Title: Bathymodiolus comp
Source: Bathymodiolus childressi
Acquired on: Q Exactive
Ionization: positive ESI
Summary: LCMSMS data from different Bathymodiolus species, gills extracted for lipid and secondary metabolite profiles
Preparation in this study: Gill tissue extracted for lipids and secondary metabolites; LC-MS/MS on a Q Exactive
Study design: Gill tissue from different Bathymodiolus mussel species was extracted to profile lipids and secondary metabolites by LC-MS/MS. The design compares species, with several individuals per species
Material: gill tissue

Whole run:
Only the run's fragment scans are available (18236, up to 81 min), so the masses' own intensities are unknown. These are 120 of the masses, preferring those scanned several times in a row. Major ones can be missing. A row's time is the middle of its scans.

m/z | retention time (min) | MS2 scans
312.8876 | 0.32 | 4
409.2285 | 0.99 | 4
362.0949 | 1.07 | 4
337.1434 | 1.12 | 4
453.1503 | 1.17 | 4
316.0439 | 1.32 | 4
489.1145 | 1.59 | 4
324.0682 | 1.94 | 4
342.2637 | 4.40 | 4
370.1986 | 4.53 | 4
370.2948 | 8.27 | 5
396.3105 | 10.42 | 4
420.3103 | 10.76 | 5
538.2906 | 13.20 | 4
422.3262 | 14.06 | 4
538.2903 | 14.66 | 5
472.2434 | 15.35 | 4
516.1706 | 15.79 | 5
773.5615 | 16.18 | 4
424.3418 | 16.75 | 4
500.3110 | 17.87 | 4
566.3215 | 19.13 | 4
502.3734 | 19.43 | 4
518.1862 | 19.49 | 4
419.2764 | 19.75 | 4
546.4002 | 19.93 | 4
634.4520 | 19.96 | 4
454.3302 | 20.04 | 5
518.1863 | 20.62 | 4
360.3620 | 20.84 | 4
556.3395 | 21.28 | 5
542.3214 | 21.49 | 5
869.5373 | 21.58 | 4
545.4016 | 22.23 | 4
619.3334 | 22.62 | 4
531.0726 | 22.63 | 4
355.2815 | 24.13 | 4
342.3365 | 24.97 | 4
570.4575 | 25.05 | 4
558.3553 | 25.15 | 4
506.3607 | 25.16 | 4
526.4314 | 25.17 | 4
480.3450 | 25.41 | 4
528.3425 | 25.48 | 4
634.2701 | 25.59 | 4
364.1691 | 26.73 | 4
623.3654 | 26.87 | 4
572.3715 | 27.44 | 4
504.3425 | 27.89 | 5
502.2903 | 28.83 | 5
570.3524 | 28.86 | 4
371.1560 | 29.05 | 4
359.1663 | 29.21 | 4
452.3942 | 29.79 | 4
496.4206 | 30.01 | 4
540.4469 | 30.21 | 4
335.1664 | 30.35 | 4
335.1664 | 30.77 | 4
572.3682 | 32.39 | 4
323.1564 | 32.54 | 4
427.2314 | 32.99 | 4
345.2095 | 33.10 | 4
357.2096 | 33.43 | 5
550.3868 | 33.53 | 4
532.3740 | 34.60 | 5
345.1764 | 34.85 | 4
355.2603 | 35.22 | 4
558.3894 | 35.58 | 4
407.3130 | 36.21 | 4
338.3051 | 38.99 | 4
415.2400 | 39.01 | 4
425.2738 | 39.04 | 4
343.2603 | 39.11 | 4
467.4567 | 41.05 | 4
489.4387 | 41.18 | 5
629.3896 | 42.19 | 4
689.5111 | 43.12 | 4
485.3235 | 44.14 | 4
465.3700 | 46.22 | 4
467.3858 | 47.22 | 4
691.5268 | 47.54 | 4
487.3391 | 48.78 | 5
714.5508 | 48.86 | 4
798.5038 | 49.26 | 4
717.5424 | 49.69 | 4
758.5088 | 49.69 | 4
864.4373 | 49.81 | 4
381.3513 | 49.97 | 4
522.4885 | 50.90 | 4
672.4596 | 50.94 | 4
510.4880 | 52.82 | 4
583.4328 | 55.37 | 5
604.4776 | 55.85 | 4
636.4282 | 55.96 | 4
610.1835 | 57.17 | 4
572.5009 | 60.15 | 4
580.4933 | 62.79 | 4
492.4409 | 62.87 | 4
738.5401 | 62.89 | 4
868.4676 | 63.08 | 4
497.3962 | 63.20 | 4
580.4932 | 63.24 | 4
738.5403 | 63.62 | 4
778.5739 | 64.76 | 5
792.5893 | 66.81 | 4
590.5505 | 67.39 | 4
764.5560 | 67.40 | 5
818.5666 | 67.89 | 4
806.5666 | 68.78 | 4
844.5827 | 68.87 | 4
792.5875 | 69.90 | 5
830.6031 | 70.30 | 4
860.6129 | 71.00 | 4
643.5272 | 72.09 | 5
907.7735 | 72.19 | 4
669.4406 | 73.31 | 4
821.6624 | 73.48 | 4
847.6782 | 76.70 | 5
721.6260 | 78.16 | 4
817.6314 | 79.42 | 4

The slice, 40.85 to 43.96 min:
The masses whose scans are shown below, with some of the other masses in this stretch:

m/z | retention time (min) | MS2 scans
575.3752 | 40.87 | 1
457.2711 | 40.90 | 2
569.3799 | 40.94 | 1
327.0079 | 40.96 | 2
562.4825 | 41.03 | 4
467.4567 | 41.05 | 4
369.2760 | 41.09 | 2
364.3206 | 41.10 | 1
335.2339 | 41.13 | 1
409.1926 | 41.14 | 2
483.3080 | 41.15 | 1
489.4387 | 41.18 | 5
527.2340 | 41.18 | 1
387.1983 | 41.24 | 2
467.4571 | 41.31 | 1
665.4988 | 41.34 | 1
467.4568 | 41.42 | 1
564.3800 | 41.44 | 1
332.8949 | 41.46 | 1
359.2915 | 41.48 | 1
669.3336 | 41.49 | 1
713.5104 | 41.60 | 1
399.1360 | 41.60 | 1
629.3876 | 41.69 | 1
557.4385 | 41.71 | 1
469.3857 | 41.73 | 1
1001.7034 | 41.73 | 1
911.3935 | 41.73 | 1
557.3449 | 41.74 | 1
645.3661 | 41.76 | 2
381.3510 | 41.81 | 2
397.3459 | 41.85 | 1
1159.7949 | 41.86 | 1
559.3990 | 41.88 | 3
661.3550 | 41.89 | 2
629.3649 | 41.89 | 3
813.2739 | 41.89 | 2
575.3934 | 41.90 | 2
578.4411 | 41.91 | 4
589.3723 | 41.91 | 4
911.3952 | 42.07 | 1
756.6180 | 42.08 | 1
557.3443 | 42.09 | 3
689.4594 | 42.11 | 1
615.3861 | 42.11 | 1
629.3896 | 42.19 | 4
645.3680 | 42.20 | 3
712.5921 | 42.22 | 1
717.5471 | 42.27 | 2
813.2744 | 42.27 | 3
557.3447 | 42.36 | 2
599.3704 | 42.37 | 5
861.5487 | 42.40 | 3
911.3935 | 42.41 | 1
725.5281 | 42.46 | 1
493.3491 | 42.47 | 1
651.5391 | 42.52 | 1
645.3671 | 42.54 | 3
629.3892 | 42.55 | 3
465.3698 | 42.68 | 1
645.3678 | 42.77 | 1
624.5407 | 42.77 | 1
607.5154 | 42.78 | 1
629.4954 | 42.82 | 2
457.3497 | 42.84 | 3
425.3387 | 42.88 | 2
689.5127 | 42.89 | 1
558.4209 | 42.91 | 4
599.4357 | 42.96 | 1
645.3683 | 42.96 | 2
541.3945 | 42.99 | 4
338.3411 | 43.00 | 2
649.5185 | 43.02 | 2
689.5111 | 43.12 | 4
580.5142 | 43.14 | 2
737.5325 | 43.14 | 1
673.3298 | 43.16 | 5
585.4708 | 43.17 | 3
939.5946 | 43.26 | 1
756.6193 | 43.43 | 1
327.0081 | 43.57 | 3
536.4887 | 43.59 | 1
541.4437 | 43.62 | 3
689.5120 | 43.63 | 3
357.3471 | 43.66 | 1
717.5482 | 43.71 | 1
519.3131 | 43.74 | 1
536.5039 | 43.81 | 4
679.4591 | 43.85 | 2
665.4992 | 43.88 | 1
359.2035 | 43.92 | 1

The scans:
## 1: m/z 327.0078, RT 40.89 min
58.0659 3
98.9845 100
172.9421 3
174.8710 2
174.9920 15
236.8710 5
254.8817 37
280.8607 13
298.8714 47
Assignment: Best ion formula, uncertain: C9H19Cl3O4P+. Class: Organic phosphoric acids and derivatives.
Possible structures for C9H18Cl3O4P [M+H]+ (probability):
  Tris(1-chloro-2-propyl)phosphate, CC(CCl)OP(=O)(OC(C)CCl)OC(C)CCl (22%)
  something else (78%)

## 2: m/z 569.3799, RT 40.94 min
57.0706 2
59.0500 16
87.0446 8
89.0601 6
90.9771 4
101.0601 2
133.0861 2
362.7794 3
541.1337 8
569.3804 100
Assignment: Fragments with one fitting formula: 133.0861 C6H13O3+, 101.0601 C5H9O2+, 89.0601 C4H9O2+, 87.0446 C4H7O2+.

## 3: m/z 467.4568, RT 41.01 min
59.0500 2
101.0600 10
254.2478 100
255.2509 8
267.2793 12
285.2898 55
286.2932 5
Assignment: C29H59N2O2+; most likely C29H58N2O2 as [M+H]+. No structure assigned. Class: Fatty Acyls.
Annotated peaks:
  101.0600 C5H9O2+
  254.2478 C16H32NO+
  267.2793 C17H35N2+
Possible structures for C29H58N2O2 [M+H]+ (probability):
  CCCCCCCCCCCC(=O)N(C)CCCN(C)C(=O)CCCCCCCCCCC (in silico) (21%)
  something else (79%)

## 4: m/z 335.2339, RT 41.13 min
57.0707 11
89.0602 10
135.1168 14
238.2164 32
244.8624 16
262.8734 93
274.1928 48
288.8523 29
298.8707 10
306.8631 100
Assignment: Fragments with one fitting formula: 135.1168 C10H15+, 89.0602 C4H9O2+.

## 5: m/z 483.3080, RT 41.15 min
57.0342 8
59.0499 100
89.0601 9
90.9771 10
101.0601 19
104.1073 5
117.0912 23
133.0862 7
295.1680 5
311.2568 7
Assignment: Fragments with one fitting formula: 133.0862 C6H13O3+, 117.0912 C6H13O2+, 104.1073 C5H14NO+, 101.0601 C5H9O2+, 89.0601 C4H9O2+.

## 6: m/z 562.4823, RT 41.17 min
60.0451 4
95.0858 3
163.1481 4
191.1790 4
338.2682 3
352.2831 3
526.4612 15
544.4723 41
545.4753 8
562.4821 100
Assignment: C35H64NO4+; most likely C35H63NO4 as [M+H]+. No structure assigned.
Annotated peaks:
  60.0451 C2H6NO+
  95.0858 C7H11+
  163.1481 C12H19+
  191.1790 C14H23+
  544.4723 C35H62NO3+ (H2O lost)
  562.4821 precursor
Possible structures for C35H63NO4 [M+H]+ (probability):
  35-aminobacteriohopane-31,32,33,34-tetrol, CC(CC(O)C(O)C(O)C(O)CN)C1CCC2(C)C1CCC1(C)C2CCC2C3(C)CCCC(C)(C)C3CCC21C (16%)
  CC(C(O)C(O)C(O)C(O)CN)C1CCC2(C)C1CCC1(C)C2CCC2C3(C)CCC(C)C(C)(C)C3CCC21C (in silico) (5%)
  something else (79%)

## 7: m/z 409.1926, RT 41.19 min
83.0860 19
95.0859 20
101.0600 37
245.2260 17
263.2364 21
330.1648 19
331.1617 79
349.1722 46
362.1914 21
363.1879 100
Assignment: Candidate ion formulas, none certain: C15H29N4O9+ 0.20. Neutral losses: CH2O2 to 363.1879, C2H4O2 to 349.1722. Fragments with one fitting formula: 101.0600 C5H9O2+, 95.0859 C7H11+, 83.0860 C6H11+.

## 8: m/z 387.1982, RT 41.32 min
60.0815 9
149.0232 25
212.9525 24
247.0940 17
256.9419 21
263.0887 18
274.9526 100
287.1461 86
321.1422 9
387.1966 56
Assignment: Unassigned.

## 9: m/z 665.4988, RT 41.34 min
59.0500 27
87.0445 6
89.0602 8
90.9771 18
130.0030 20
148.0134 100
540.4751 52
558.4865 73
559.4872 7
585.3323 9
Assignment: C36H71N2NaO5P+; most likely C36H71N2O5P as [M+Na]+. No structure assigned. Another ion of the same compound would help confirm this.
Annotated peaks:
  59.0500 C3H7O+
  87.0445 C4H7O2+
  148.0134 C2H8NNaO3P+
  540.4751 C34H63NNaO2+

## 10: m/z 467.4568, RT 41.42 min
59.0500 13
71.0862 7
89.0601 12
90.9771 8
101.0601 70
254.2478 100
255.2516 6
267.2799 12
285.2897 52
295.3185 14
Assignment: C29H59N2O2+; most likely C29H58N2O2 as [M+H]+. No structure assigned. Class: Fatty Acyls.
Annotated peaks:
  59.0500 C3H7O+
  71.0862 C5H11+
  101.0601 C5H9O2+
  254.2478 C16H32NO+
  267.2799 C17H35N2+
Possible structures for C29H58N2O2 [M+H]+ (probability):
  CCCCCCCCCCCC(=O)N(C)CCCN(C)C(=O)CCCCCCCCCCC (in silico) (21%)
  something else (79%)

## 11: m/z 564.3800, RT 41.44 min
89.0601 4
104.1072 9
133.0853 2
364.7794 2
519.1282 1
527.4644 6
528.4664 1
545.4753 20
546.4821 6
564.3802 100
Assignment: Fragments with one fitting formula: 104.1072 C5H14NO+, 89.0601 C4H9O2+.

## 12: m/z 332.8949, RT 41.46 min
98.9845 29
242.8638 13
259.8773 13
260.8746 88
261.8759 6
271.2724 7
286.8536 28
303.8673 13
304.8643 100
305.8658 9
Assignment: Likely inorganic or metal-containing ion.

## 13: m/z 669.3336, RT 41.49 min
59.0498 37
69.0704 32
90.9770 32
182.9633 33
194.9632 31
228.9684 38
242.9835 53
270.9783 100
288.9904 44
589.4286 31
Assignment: Fragments with one fitting formula: 69.0704 C5H9+, 59.0498 C3H7O+.

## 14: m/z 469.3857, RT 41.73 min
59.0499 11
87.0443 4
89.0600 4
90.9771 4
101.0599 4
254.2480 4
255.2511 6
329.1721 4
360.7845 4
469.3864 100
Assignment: Fragments with one fitting formula: 101.0599 C5H9O2+, 89.0600 C4H9O2+, 87.0443 C4H7O2+.

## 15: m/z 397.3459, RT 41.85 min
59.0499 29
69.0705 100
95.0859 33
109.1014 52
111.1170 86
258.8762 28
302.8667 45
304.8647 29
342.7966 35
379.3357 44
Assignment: Composition C28H45O+; not identified further. Class: Steroids and steroid derivatives.
Annotated peaks:
  59.0499 C3H7O+
  69.0705 C5H9+
  95.0859 C7H11+
  109.1014 C8H13+
  111.1170 C8H15+

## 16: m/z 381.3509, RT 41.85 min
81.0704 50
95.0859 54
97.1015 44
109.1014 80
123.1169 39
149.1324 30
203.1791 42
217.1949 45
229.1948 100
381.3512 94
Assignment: Composition C28H45+; not identified further. Class: Steroids and steroid derivatives.
Annotated peaks:
  81.0704 C6H9+
  95.0859 C7H11+
  97.1015 C7H13+
  109.1014 C8H13+
  123.1169 C9H15+
  149.1324 C11H17+
  203.1791 C15H23+
  217.1949 C16H25+
  229.1948 C17H25+
  381.3512 precursor

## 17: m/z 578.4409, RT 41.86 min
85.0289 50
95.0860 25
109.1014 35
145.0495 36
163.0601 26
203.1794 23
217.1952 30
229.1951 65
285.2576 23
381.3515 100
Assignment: Composition C34H60NO6+; not identified further. Class: Steroids and steroid derivatives.
Annotated peaks:
  85.0289 C4H5O2+
  95.0860 C7H11+
  109.1014 C8H13+
  145.0495 C6H9O4+
  163.0601 C6H11O5+
  203.1794 C15H23+
  217.1952 C16H25+
  229.1951 C17H25+
  285.2576 C21H33+
  381.3515 C28H45+

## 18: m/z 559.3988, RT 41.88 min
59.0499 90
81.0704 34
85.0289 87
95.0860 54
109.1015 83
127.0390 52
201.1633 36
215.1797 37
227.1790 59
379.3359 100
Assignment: Composition C34H55O6+; not identified further. Class: Steroids and steroid derivatives.
Annotated peaks:
  59.0499 C3H7O+
  81.0704 C6H9+
  85.0289 C4H5O2+
  95.0860 C7H11+
  109.1015 C8H13+
  127.0390 C6H7O3+
  215.1797 C16H23+
  379.3359 C28H43+

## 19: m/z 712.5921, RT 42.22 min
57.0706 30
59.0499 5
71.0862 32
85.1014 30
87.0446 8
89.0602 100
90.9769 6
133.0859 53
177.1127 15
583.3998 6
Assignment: C38H82NO10+; most likely C38H78O10 as [M+NH4]+. No structure assigned. Class: Organooxygen compounds.
Annotated peaks:
  57.0706 C4H9+
  59.0499 C3H7O+
  71.0862 C5H11+
  85.1014 C6H13+
  87.0446 C4H7O2+
Possible structures for C38H78O10 [M+NH4]+ (probability):
  CCCCCCCCCCCCCCCCCCCCOCCOCCOCCOCCOCCOCCOCCOCCOCCO (in silico) (14%)
  CCCCCCCCCCCCCCCCCCOCCOCCOCCOCCOCCOCCOCCOCCOCCOCC (5%)
  CCCCCCCCCCCCCCCCCCOCC(C)OCC(C)OCCOCCOCCOCCOCCOCCOCCO (in silico) (3%)
  something else (78%)

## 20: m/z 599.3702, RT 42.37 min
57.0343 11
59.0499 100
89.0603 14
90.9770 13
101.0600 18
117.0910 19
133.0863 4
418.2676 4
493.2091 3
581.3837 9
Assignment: C34H56KO6+; most likely C34H56O6 as [M+K]+. No structure assigned. Class: Steroids and steroid derivatives. Another ion of the same compound would help confirm this.
Annotated peaks:
  57.0343 C3H5O+
  59.0499 C3H7O+
  101.0600 C5H9O2+
  117.0910 C6H13O2+

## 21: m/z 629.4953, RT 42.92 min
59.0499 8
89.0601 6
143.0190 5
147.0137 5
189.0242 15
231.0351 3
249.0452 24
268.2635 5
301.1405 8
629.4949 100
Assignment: Fragments with one fitting formula: 89.0601 C4H9O2+.

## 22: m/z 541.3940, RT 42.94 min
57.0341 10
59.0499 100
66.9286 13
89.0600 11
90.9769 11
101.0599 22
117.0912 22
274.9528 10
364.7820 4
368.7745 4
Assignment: Tentatively PPG (9), CC(O)COC(C)COC(C)COC(C)COC(C)COC(C)COC(C)COC(C)COC(C)CO (C27H56O10, [M+H]+). Class: Organooxygen compounds.
Annotated peaks:
  57.0341 C3H5O+
  59.0499 C3H7O+
  89.0600 C4H9O2+
  101.0599 C5H9O2+
  117.0912 C6H13O2+
Possible structures for C27H56O10 [M+H]+ (probability):
  PPG (9), CC(O)COC(C)COC(C)COC(C)COC(C)COC(C)COC(C)COC(C)COC(C)CO (62%)
  something else (38%)

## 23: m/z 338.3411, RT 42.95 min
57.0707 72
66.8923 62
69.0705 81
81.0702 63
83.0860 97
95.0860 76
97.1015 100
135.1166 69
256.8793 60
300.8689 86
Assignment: A weak lead: FA 22:1 amide, C22H43NO, [M+H]+.
Annotated peaks:
  57.0707 C4H9+
  69.0705 C5H9+
  81.0702 C6H9+
  83.0860 C6H11+
  95.0860 C7H11+
  97.1015 C7H13+
  135.1166 C10H15+

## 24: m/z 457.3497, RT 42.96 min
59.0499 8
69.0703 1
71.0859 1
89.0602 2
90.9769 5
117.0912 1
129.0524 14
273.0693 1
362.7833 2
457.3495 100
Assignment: Fragments with one fitting formula: 117.0912 C6H13O2+, 89.0602 C4H9O2+, 71.0859 C5H11+, 69.0703 C5H9+.

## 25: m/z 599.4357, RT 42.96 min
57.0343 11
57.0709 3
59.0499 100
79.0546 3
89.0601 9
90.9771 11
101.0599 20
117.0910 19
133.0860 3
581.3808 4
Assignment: Tentatively CC(O)COC(C)COC(C)COC(C)COC(C)COCC(C)OCC(C)OCC(C)OCC(C)OCC(C)O or a related isomer (C30H62O11, [M+H]+). Class: Organooxygen compounds.
Annotated peaks:
  57.0343 C3H5O+
  59.0499 C3H7O+
  89.0601 C4H9O2+
  101.0599 C5H9O2+
  117.0910 C6H13O2+

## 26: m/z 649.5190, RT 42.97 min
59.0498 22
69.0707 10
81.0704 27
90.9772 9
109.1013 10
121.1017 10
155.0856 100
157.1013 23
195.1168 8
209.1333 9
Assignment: Candidate ion formulas, none certain: C43H69O4+ 0.78. The first would be C43H68O4 as [M+H]+. If C43H69O4+: assigned product ions: 209.1333 C16H17+, 195.1168 C15H15+, 157.1013 C12H13+, 155.0856 C12H11+, 121.1017 C9H13+, 109.1013 C8H13+, 81.0704 C6H9+, 69.0707 C5H9+, 59.0498 C3H7O+.

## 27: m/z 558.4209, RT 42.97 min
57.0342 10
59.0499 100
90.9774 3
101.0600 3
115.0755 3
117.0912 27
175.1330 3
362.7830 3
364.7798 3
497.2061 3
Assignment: Tentatively PPG (9), CC(O)COC(C)COC(C)COC(C)COC(C)COC(C)COC(C)COC(C)COC(C)CO (C27H56O10, [M+NH4]+). Class: Organooxygen compounds.
Annotated peaks:
  57.0342 C3H5O+
  59.0499 C3H7O+
  117.0912 C6H13O2+
Possible structures for C27H56O10 [M+NH4]+ (probability):
  PPG (9), CC(O)COC(C)COC(C)COC(C)COC(C)COC(C)COC(C)COC(C)COC(C)CO (58%)
  something else (42%)

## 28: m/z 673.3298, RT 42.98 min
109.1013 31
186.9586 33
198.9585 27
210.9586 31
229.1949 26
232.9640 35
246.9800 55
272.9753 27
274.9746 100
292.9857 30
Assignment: Fragments with one fitting formula: 109.1013 C8H13+.

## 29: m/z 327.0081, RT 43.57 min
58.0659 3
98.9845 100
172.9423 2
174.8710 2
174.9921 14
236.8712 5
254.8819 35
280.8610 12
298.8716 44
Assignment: Best ion formula, uncertain: C9H19Cl3O4P+. Class: Organic phosphoric acids and derivatives.
Possible structures for C9H18Cl3O4P [M+H]+ (probability):
  Tris(1-chloro-2-propyl)phosphate, CC(CCl)OP(=O)(OC(C)CCl)OC(C)CCl (22%)
  something else (78%)

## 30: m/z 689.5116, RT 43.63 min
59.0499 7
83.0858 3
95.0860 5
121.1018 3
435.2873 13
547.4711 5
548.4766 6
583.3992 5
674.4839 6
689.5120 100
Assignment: Fragments with one fitting formula: 121.1018 C9H13+, 95.0860 C7H11+, 83.0858 C6H11+.

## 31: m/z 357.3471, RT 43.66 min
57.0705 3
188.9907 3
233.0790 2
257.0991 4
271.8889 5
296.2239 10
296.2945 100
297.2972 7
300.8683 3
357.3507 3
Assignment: Best ion formula, uncertain: C21H45N2O2+.

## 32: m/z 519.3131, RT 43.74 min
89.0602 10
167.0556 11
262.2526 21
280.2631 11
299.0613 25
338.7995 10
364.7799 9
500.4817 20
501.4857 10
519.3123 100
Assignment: Likely siloxane background ion. This scan alone may not settle the call.

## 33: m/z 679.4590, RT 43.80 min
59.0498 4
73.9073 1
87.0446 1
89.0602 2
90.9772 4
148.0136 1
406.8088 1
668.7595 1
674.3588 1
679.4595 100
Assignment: Composition C33H68NaO12+; not identified further. Class: Organooxygen compounds. Another ion of the same compound would help confirm this.
Annotated peaks:
  59.0498 C3H7O+
  87.0446 C4H7O2+
  89.0602 C4H9O2+
  679.4595 precursor

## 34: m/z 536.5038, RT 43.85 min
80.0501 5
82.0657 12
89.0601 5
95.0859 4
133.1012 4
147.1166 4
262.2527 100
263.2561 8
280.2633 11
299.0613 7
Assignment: C34H66NO3+; most likely C34H65NO3 as [M+H]+. No structure assigned.
Annotated peaks:
  80.0501 C5H6N+
  82.0657 C5H8N+
  133.1012 C10H13+
  147.1166 C11H15+
  262.2527 C18H32N+

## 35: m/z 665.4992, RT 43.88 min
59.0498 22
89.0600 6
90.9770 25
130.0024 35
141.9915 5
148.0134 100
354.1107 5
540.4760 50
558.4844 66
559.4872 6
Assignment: C36H71N2NaO5P+; most likely C36H71N2O5P as [M+Na]+. No structure assigned. Another ion of the same compound would help confirm this.
Annotated peaks:
  59.0498 C3H7O+
  148.0134 C2H8NNaO3P+
  540.4760 C34H63NNaO2+

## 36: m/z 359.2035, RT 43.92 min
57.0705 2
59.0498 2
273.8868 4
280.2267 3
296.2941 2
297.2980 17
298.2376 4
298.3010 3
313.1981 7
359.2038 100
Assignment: Neutral losses: CH2O2 to 313.1981. Fragments with one fitting formula: 59.0498 C3H7O+, 57.0705 C4H9+.

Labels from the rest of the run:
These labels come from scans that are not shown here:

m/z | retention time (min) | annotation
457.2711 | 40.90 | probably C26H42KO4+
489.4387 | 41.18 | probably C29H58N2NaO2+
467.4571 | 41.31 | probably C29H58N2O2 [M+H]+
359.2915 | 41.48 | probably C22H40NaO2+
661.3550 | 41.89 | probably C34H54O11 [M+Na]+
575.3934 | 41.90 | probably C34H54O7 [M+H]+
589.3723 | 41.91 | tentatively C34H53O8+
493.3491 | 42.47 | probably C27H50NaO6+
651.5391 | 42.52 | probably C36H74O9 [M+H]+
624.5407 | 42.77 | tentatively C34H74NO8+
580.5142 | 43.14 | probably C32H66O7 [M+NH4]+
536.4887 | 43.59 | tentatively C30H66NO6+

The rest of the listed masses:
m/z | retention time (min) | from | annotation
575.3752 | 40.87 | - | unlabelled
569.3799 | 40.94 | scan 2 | unlabelled
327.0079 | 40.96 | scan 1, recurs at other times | tentatively C9H19Cl3O4P+ (perhaps background, or a peak's tail)
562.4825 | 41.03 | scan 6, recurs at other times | probably C35H63NO4 [M+H]+ (perhaps background, or a peak's tail)
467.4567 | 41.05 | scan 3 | probably C29H58N2O2 [M+H]+
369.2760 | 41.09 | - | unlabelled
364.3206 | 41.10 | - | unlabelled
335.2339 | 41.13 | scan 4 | unlabelled
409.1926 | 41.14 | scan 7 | unlabelled
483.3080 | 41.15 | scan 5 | unlabelled
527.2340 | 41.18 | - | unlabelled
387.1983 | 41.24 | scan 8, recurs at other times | unlabelled (perhaps background, or a peak's tail)
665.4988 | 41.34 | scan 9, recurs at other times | probably C36H71N2O5P [M+Na]+ (perhaps background, or a peak's tail)
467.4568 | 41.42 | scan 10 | probably C29H58N2O2 [M+H]+
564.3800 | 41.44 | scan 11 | unlabelled
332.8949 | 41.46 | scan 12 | probably an inorganic or metal-containing ion
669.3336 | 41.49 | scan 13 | unlabelled
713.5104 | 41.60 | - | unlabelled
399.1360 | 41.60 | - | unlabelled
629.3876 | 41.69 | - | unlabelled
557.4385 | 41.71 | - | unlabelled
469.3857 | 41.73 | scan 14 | unlabelled
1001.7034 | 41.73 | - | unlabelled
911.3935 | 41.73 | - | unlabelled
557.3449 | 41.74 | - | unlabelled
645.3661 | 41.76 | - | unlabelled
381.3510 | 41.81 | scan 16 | C28H45+
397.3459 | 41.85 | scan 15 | C28H45O+
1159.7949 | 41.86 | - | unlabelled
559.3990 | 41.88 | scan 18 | C34H55O6+
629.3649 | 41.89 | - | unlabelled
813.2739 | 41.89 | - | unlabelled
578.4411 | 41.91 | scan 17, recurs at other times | C34H60NO6+ (perhaps background, or a peak's tail)
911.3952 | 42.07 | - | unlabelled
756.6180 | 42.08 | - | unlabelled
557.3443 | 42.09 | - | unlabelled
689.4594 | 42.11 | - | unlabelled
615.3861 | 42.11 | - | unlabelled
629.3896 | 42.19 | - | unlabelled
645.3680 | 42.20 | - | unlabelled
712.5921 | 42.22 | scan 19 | probably C38H78O10 [M+NH4]+
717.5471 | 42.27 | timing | probably [M+Na]+ of the molecule that gives 712.5921 (C38H78O10)
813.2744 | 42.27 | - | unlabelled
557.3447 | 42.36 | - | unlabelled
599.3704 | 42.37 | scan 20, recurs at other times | probably C34H56O6 [M+K]+ (perhaps background, or a peak's tail)
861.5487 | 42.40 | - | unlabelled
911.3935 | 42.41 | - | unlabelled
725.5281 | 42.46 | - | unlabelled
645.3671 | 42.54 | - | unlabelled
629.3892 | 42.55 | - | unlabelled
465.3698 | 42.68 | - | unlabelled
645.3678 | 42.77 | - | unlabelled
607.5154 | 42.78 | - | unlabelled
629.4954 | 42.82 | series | probably an ethoxylated polymer, one of a series 44.026 Da apart in neutral mass
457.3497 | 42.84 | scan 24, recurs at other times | unlabelled (perhaps background, or a peak's tail)
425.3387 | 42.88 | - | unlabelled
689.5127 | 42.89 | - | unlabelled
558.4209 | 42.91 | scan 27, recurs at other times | tentatively PPG (9), C27H56O10 [M+NH4]+, usually a lab contaminant (perhaps background, or a peak's tail)
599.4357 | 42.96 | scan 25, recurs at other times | tentatively CC(O)COC(C)COC(C)COC(C)COC(C)COCC(C)OCC(C)OCC(C)OCC(C)OCC(C)O or an isomer, C30H62O11 [M+H]+, usually a lab contaminant (perhaps background, or a peak's tail)
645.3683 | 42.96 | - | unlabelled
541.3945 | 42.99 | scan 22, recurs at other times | tentatively PPG (9), C27H56O10 [M+H]+, usually a lab contaminant (perhaps background, or a peak's tail)
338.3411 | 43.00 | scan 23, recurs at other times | tentatively FA 22:1 amide, C22H43NO [M+H]+, usually a lab contaminant (perhaps background, or a peak's tail)
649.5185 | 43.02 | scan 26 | unlabelled
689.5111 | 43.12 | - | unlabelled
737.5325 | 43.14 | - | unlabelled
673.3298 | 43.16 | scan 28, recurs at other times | unlabelled (perhaps background, or a peak's tail)
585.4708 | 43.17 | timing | probably [M+Na]+ of the molecule that gives 580.5142 (C32H66O7)
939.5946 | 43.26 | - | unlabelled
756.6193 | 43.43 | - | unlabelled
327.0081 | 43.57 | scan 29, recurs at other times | tentatively C9H19Cl3O4P+ (perhaps background, or a peak's tail)
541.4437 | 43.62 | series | probably an ethoxylated polymer, one of a series 44.026 Da apart in neutral mass
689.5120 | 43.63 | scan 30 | unlabelled
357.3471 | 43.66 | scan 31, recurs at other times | tentatively C21H45N2O2+ (perhaps background, or a peak's tail)
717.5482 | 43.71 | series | probably an ethoxylated polymer, one of a series 44.026 Da apart in neutral mass
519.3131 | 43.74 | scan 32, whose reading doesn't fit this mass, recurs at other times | unlabelled (perhaps background, or a peak's tail)
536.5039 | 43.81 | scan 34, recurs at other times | probably C34H65NO3 [M+H]+ (perhaps background, or a peak's tail)
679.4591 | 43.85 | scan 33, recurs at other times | probably C33H68NaO12+ (perhaps background, or a peak's tail)
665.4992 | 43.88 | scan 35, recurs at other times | probably C36H71N2O5P [M+Na]+ (perhaps background, or a peak's tail)
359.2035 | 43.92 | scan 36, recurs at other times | unlabelled (perhaps background, or a peak's tail)

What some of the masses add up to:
- At 42.22 min, 2 masses probably come from one molecule, C38H78O10: 712.5921 [M+NH4]+ and 717.5471 [M+Na]+.
- At 43.14 min, 2 masses probably come from one molecule, C32H66O7: 580.5142 [M+NH4]+ and 585.4708 [M+Na]+.